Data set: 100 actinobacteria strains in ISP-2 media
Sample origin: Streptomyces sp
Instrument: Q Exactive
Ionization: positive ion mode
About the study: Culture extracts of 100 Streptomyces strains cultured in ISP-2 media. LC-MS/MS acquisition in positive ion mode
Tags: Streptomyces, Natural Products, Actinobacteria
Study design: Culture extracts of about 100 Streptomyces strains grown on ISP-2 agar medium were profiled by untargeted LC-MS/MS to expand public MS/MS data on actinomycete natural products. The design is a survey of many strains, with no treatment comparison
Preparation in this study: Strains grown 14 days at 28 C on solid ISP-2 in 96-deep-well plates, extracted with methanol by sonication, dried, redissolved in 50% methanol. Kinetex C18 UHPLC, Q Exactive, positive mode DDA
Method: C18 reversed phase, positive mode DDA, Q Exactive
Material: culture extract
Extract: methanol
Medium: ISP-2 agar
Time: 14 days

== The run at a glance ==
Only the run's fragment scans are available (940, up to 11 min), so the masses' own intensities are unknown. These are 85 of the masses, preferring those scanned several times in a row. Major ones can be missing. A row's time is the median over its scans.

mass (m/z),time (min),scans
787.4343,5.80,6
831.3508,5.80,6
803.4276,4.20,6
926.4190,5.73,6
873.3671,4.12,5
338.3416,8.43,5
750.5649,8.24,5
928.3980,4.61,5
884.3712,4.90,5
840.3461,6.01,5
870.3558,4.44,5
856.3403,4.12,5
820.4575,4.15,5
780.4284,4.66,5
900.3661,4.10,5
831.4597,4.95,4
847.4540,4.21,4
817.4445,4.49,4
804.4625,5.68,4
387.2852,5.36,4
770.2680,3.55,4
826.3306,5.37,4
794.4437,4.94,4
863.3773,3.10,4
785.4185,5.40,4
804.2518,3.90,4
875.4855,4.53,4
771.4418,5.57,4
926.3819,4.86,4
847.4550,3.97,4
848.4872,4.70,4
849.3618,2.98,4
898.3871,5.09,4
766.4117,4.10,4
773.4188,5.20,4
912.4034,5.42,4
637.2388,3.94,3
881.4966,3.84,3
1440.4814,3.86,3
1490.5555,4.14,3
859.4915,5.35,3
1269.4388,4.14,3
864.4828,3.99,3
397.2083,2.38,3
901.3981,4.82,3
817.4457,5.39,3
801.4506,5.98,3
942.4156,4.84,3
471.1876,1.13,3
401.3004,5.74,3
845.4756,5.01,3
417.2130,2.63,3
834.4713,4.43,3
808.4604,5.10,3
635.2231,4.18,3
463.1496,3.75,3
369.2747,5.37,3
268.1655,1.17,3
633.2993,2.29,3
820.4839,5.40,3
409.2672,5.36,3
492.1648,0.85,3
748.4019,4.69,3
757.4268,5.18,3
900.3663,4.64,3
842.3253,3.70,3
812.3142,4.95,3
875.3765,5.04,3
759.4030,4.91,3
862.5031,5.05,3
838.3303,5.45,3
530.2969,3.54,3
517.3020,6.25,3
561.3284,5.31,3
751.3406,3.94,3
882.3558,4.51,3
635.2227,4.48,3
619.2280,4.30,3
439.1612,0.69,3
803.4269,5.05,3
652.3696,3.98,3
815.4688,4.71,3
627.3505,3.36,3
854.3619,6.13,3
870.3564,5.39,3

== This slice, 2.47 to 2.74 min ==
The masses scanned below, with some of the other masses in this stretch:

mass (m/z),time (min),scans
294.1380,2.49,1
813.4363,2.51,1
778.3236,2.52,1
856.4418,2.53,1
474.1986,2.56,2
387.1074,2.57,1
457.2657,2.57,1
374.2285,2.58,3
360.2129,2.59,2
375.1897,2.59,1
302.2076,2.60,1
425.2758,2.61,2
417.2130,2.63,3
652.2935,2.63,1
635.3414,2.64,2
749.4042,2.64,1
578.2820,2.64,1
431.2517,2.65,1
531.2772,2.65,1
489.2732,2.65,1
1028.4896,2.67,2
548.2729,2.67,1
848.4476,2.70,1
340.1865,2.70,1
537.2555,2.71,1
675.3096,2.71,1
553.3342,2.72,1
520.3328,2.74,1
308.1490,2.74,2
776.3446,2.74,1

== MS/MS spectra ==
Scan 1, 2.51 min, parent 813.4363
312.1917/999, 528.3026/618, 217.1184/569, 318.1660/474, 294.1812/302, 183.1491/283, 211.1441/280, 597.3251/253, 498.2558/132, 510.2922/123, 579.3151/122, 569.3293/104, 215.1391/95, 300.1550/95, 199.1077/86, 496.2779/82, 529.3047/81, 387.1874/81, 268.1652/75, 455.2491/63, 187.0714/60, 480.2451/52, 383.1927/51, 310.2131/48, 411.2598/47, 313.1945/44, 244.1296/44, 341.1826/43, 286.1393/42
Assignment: Likely formula C36H60N8O13 ([M+H]+, ion C36H61N8O13+). (p = 0.93).
Peak assignments:
- 183.1491 C10H19N2O+
- 187.0714 C7H11N2O4+
- 199.1077 C9H15N2O3+
- 211.1441 C11H19N2O2+
- 215.1391 C10H19N2O3+
- 217.1184 C9H17N2O4+
- 268.1652 C13H22N3O3+
- 286.1393 C12H20N3O5+
- 294.1812 C15H24N3O3+
- 300.1550 C13H22N3O5+
- 310.2131 C16H28N3O3+

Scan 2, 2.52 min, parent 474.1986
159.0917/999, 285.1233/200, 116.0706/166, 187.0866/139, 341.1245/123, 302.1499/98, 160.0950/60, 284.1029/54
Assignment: Likely formula C22H27N5O7 ([M+H]+, ion C22H28N5O7+). (p = 1.00). Class: Carboxylic acids and derivatives.
Possible structures for C22H27N5O7 [M+H]+ (probability):
- NCC(=O)NC(CC(=O)O)C(=O)NC(Cc1c[nH]c2ccccc12)C(=O)N1CCCC1C(=O)O (in silico) (22%)
- other (78%)
Peak assignments:
- 116.0706 C5H10NO2+
- 159.0917 C10H11N2+
- 187.0866 C11H11N2O+
- 284.1029 C15H14N3O3+
- 285.1233 C16H17N2O3+
- 302.1499 C16H20N3O3+
- 341.1245 C17H17N4O4+

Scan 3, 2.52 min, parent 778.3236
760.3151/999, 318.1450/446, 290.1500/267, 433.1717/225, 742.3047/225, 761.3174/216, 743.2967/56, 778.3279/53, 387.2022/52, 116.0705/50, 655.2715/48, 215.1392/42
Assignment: Losses from the precursor: H2O to 760.3151, 2 H2O to 742.3047. Low-mass fragments fit 116.0705 C5H10NO2+.

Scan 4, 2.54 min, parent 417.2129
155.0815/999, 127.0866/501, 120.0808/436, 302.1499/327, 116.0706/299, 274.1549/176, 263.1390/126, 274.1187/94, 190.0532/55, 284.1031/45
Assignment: Likely formula C21H28N4O5 ([M+H]+, ion C21H29N4O5+). (p = 1.00).
Possible structures for C21H28N4O5 [M+H]+ (probability):
- NCC(=O)N1CCCC1C(=O)NC(Cc1ccccc1)C(=O)N1CCCC1C(=O)O (in silico) (16%)
- other (84%)
Peak assignments:
- 116.0706 C5H10NO2+
- 120.0808 C8H10N+
- 127.0866 C6H11N2O+
- 155.0815 C7H11N2O2+
- 263.1390 C14H19N2O3+
- 274.1187 C14H16N3O3+
- 274.1549 C15H20N3O2+
- 284.1031 C15H14N3O3+
- 302.1499 C16H20N3O3+

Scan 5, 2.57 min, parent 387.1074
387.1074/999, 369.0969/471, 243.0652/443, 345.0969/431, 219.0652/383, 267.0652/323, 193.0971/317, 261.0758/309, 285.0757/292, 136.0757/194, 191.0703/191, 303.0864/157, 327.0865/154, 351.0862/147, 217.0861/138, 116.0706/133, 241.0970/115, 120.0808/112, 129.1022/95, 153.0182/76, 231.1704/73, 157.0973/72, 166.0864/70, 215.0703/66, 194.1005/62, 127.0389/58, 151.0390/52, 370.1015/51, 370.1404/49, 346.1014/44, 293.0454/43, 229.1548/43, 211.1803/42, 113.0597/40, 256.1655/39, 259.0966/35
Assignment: Losses from the precursor: H2O to 369.0969, 2 H2O to 351.0862, C2H2O to 345.0969, C2H4O2 to 327.0865. Low-mass fragments fit 157.0973 C7H13N2O2+, 136.0757 C8H10NO+, 120.0808 C8H10N+, 116.0706 C5H10NO2+, 113.0597 C6H9O2+. Commonly read as 136.0757 (tyrosine immonium), 120.0808 (phenylalanine immonium), though other structures fit. Ranked ion formulas (unconfirmed): C21H15N4O4+, score 0.10.

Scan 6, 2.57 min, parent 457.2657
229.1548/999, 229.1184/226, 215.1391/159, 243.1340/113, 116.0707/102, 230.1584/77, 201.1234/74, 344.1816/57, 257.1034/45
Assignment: Likely formula C21H36N4O7 ([M+H]+, ion C21H37N4O7+). (p = 0.90).
Peak assignments:
- 116.0707 C5H10NO2+
- 201.1234 C9H17N2O3+
- 215.1391 C10H19N2O3+
- 229.1184 C10H17N2O4+
- 229.1548 C11H21N2O3+
- 243.1340 C11H19N2O4+
- 257.1034 C12H17O6+
- 344.1816 C15H26N3O6+

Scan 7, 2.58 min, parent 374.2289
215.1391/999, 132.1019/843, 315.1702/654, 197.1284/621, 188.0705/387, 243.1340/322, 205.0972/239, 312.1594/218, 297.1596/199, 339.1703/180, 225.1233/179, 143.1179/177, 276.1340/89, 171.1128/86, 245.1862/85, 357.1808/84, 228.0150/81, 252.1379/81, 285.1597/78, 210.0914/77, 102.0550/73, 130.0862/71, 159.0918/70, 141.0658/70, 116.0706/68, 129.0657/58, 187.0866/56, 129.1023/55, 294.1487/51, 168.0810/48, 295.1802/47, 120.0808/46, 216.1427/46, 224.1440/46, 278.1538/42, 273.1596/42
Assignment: Ion formula probably C17H32N3O6+. (p = 0.81).
Possible structures for C17H31N3O6 [M+H]+ (probability):
- CC(C)CC(NC(=O)C(CC(C)C)NC(=O)CCC(N)C(=O)O)C(=O)O (8%)
- Glu-Ile-Leu, CCC(C)C(NC(=O)C(N)CCC(=O)O)C(=O)NC(CC(C)C)C(=O)O (8%)
- Glu-Leu-Leu, CC(C)CC(NC(=O)C(CC(C)C)NC(=O)C(N)CCC(=O)O)C(=O)O (7%)
- Glu-Leu-Ile, CCC(C)C(NC(=O)C(CC(C)C)NC(=O)C(N)CCC(=O)O)C(=O)O (4%)
- other (73%)
Peak assignments:
- 102.0550 C4H8NO2+
- 116.0706 C5H10NO2+
- 120.0808 C8H10N+
- 129.0657 C5H9N2O2+
- 129.1023 C6H13N2O+
- 130.0862 C6H12NO2+
- 132.1019 C6H14NO2+
- 141.0658 C6H9N2O2+
- 143.1179 C7H15N2O+
- 159.0918 C10H11N2+
- 168.0810 C12H10N+
- 171.1128 C8H15N2O2+
- 187.0866 C11H11N2O+
- 188.0705 C11H10NO2+
- 197.1284 C10H17N2O2+
- 205.0972 C11H13N2O2+
- 215.1391 C10H19N2O3+
- 224.1440 C16H18N+
- 225.1233 C11H17N2O3+
- 243.1340 C11H19N2O4+
- 245.1862 C12H25N2O3+
- 273.1596 C16H21N2O2+
- 276.1340 C14H18N3O3+
- 285.1597 C17H21N2O2+

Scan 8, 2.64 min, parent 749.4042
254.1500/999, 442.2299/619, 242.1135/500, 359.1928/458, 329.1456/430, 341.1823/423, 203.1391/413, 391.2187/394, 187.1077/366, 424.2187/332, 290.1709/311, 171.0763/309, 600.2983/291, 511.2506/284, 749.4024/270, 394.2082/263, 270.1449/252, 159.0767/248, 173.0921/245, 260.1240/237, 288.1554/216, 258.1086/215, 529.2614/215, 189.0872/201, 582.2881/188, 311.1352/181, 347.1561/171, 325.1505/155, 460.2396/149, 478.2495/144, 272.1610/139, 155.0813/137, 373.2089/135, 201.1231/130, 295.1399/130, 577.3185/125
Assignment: Low-mass fragments fit 173.0921 C7H13N2O3+, 171.0763 C7H11N2O3+.

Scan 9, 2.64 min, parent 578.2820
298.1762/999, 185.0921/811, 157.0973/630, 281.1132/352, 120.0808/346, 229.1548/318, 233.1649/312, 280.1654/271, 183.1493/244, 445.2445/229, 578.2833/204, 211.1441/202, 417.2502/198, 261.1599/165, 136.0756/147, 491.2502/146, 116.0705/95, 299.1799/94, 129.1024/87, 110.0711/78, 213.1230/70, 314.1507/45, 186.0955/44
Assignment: Likely formula C27H39N5O9 ([M+H]+, ion C27H40N5O9+). (p = 1.00).
Possible structures for C27H39N5O9 [M+H]+ (probability):
- CC(C)CC(NC(=O)C1CCCN1C(=O)C(N)CO)C(=O)NC(Cc1ccccc1)C(=O)NC(CC(=O)O)C(=O)O (in silico) (14%)
- CCC(C)C(NC(=O)C1CCCN1C(=O)C(N)CO)C(=O)NC(Cc1ccccc1)C(=O)NC(CC(=O)O)C(=O)O (in silico) (4%)
- other (82%)
Peak assignments:
- 110.0711 C5H8N3+
- 116.0705 C5H10NO2+
- 120.0808 C8H10N+
- 129.1024 C6H13N2O+
- 136.0756 C8H10NO+
- 157.0973 C7H13N2O2+
- 183.1493 C10H19N2O+
- 185.0921 C8H13N2O3+
- 211.1441 C11H19N2O2+
- 213.1230 C10H17N2O3+
- 229.1548 C11H21N2O3+
- 233.1649 C14H21N2O+
- 261.1599 C15H21N2O2+
- 280.1654 C14H22N3O3+
- 281.1132 C13H17N2O5+
- 298.1762 C14H24N3O4+
- 314.1507 C17H20N3O3+
- 491.2502 C24H35N4O7+ (C3H5NO2 lost)
- 578.2833 C27H40N5O9+ precursor

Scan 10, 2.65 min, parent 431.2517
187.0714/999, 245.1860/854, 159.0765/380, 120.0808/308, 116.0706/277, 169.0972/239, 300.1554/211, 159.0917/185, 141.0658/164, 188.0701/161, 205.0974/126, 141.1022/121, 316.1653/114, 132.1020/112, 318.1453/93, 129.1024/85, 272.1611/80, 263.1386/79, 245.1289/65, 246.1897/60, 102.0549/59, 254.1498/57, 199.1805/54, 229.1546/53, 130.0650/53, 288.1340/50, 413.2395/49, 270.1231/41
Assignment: Likely formula C19H34N4O7 ([M+H]+, ion C19H35N4O7+). A better scan would help confirm this. (p = 0.88).
Peak assignments:
- 102.0549 C4H8NO2+
- 116.0706 C5H10NO2+
- 120.0808 C8H10N+
- 129.1024 C6H13N2O+
- 130.0650 C9H8N+
- 132.1020 C6H14NO2+
- 141.0658 C6H9N2O2+
- 141.1022 C7H13N2O+
- 159.0765 C6H11N2O3+
- 159.0917 C10H11N2+
- 169.0972 C8H13N2O2+
- 187.0714 C7H11N2O4+
- 188.0701 C11H10NO2+
- 199.1805 C11H23N2O+
- 205.0974 C11H13N2O2+
- 229.1546 C11H21N2O3+
- 245.1860 C12H25N2O3+
- 254.1498 C12H20N3O3+
- 272.1611 C12H22N3O4+
- 300.1554 C13H22N3O5+
- 316.1653 C17H22N3O3+
- 318.1453 C16H20N3O4+
- 413.2395 C19H33N4O6+ (H2O lost)

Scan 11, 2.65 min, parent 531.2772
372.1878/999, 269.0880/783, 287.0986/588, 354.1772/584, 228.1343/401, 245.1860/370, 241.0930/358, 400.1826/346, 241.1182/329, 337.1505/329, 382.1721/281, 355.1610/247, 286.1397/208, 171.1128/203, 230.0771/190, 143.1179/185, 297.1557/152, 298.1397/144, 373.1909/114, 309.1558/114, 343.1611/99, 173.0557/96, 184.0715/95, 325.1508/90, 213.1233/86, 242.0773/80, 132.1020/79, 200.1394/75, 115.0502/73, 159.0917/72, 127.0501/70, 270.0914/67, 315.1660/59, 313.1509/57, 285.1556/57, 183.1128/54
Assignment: Low-mass fragments fit 173.0557 C6H9N2O4+, 159.0917 C10H11N2+, 143.1179 C7H15N2O+, 132.1020 C6H14NO2+, 127.0501 C5H7N2O2+, 115.0502 C4H7N2O2+.

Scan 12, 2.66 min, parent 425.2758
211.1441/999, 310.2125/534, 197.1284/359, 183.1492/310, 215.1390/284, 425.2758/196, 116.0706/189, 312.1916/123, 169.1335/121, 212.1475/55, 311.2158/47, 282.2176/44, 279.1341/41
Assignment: Likely formula C21H36N4O5 ([M+H]+, ion C21H37N4O5+). (p = 0.99).
Possible structures for C21H36N4O5 [M+H]+ (probability):
- CC(C)CC(N)C(=O)N1CCCC1C(=O)NC(C(=O)N1CCCC1C(=O)O)C(C)C (in silico) (14%)
- CCC(C)C(N)C(=O)N1CCCC1C(=O)NC(C(=O)N1CCCC1C(=O)O)C(C)C (in silico) (4%)
- other (82%)
Peak assignments:
- 116.0706 C5H10NO2+
- 169.1335 C9H17N2O+
- 183.1492 C10H19N2O+
- 197.1284 C10H17N2O2+
- 211.1441 C11H19N2O2+
- 215.1390 C10H19N2O3+
- 279.1341 C14H19N2O4+
- 282.2176 C15H28N3O2+
- 310.2125 C16H28N3O3+
- 312.1916 C15H26N3O4+
- 425.2758 C21H37N4O5+ precursor

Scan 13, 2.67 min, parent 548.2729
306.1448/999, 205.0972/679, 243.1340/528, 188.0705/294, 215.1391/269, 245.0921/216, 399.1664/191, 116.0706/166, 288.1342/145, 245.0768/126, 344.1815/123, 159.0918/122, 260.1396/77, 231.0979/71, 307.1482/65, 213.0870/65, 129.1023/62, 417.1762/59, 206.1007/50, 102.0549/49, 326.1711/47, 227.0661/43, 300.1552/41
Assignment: Likely formula C26H37N5O8 ([M+H]+, ion C26H38N5O8+). (p = 0.99).
Possible structures for C26H37N5O8 [M+H]+ (probability):
- CC(C)CC(N)C(=O)NC(CCC(=O)O)C(=O)NC(C(=O)NC(Cc1c[nH]c2ccccc12)C(=O)O)C(C)O (in silico) (7%)
- CCC(C)C(N)C(=O)NC(CCC(=O)O)C(=O)NC(C(=O)NC(Cc1c[nH]c2ccccc12)C(=O)O)C(C)O (in silico) (6%)
- other (87%)
Peak assignments:
- 102.0549 C4H8NO2+
- 116.0706 C5H10NO2+
- 129.1023 C6H13N2O+
- 159.0918 C10H11N2+
- 188.0705 C11H10NO2+
- 205.0972 C11H13N2O2+
- 213.0870 C9H13N2O4+
- 215.1391 C10H19N2O3+
- 227.0661 C9H11N2O5+
- 231.0979 C9H15N2O5+
- 243.1340 C11H19N2O4+
- 245.0768 C9H13N2O6+
- 245.0921 C13H13N2O3+
- 260.1396 C14H18N3O2+
- 288.1342 C15H18N3O3+
- 300.1552 C13H22N3O5+
- 306.1448 C15H20N3O4+
- 326.1711 C15H24N3O5+
- 344.1815 C15H26N3O6+
- 399.1664 C20H23N4O5+
- 417.1762 C20H25N4O6+

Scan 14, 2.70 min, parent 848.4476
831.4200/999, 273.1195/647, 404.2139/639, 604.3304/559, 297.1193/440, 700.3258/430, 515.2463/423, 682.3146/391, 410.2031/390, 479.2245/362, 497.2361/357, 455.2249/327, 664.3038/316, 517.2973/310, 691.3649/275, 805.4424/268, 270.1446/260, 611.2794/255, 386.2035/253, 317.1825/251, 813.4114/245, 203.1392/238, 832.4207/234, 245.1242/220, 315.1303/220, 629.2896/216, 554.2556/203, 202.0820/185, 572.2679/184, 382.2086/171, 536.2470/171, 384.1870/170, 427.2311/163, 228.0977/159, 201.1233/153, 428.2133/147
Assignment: Losses from the precursor: NH3 to 831.4200, H2O + NH3 to 813.4114, HNCO to 805.4424.

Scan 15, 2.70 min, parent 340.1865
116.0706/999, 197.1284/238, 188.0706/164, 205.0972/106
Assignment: [M+H]+ of C16H25N3O5; a weak lead is CCC(C)C(NC(=O)C1CCC(=O)N1)C(=O)N1CCCC1C(=O)O or something close to it. (p = 0.56).
Peak assignments:
- 116.0706 C5H10NO2+
- 197.1284 C10H17N2O2+
- 205.0972 C11H13N2O2+

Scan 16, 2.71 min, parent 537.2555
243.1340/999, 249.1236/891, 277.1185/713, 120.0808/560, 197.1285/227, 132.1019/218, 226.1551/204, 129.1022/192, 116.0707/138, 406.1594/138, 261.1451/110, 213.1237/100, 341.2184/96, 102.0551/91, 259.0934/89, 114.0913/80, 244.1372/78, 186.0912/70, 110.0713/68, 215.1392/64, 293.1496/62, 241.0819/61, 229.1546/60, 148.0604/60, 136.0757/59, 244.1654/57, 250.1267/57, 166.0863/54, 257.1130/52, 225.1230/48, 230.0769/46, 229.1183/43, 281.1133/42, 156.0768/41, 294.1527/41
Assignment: Likely formula C25H36N4O9 ([M+H]+, ion C25H37N4O9+). (p = 0.78).
Possible structures for C25H36N4O9 [M+H]+ (probability):
- CCC(C)C(NC(=O)C(CCC(=O)O)NC(=O)C(CCC(=O)O)NC(=O)C(N)Cc1ccccc1)C(=O)O (20%)
- CC(C)CC(NC(=O)C(CCC(=O)O)NC(=O)C(CCC(=O)O)NC(=O)C(N)Cc1ccccc1)C(=O)O (in silico) (4%)
- other (76%)
Peak assignments:
- 102.0551 C4H8NO2+
- 110.0713 C5H8N3+
- 114.0913 C6H12NO+
- 116.0707 C5H10NO2+
- 120.0808 C8H10N+
- 129.1022 C6H13N2O+
- 132.1019 C6H14NO2+
- 136.0757 C8H10NO+
- 148.0604 C5H10NO4+
- 156.0768 C6H10N3O2+
- 166.0863 C9H12NO2+
- 186.0912 C12H12NO+
- 197.1285 C10H17N2O2+
- 213.1237 C10H17N2O3+
- 215.1392 C10H19N2O3+
- 225.1230 C11H17N2O3+
- 226.1551 C11H20N3O2+
- 229.1183 C10H17N2O4+
- 229.1546 C11H21N2O3+
- 230.0769 C8H12N3O5+
- 241.0819 C10H13N2O5+
- 243.1340 C11H19N2O4+
- 244.1654 C11H22N3O3+
- 249.1236 C13H17N2O3+
- 257.1130 C11H17N2O5+
- 259.0934 C10H15N2O6+
- 261.1451 C11H21N2O5+
- 277.1185 C14H17N2O4+
- 281.1133 C13H17N2O5+
- 293.1496 C15H21N2O4+
- 406.1594 C19H24N3O7+

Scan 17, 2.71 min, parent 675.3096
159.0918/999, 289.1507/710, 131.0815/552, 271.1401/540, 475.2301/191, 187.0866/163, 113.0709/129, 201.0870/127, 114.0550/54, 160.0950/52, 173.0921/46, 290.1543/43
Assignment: Low-mass fragments fit 159.0918 C10H11N2+, 131.0815 C5H11N2O2+, 114.0550 C5H8NO2+, 113.0709 C5H9N2O+. Commonly read as 159.0918 (tryptophan immonium), though other structures fit. Ranked ion formulas (unconfirmed): C29H47N4O14+, score 0.08.

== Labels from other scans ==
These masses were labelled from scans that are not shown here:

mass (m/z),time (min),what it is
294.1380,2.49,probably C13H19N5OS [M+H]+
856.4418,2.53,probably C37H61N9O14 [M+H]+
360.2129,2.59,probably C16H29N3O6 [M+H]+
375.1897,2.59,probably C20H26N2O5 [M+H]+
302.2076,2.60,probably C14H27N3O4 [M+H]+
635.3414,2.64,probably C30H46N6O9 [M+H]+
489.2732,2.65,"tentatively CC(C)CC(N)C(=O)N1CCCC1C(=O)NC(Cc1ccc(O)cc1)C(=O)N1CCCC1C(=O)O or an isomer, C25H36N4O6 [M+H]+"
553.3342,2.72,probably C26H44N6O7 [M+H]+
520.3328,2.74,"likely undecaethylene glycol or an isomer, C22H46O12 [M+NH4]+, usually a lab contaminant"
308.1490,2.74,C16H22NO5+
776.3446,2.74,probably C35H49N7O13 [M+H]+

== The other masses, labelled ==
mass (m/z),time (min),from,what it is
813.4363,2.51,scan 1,probably C36H60N8O13 [M+H]+
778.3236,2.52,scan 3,unknown
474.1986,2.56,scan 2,probably C22H27N5O7 [M+H]+
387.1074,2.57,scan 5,unknown
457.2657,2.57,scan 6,probably C21H36N4O7 [M+H]+
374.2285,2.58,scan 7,tentatively C17H32N3O6+
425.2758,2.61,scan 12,probably C21H36N4O5 [M+H]+
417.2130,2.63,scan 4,probably C21H28N4O5 [M+H]+
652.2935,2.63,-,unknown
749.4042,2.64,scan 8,unknown
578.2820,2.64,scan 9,probably C27H39N5O9 [M+H]+
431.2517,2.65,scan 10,probably C19H34N4O7 [M+H]+
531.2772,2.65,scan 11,unknown
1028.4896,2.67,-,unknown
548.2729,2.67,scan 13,probably C26H37N5O8 [M+H]+
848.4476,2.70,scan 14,unknown
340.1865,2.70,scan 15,"tentatively CCC(C)C(NC(=O)C1CCC(=O)N1)C(=O)N1CCCC1C(=O)O or an isomer, C16H25N3O5 [M+H]+"
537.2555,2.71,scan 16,probably C25H36N4O9 [M+H]+
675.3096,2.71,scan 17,unknown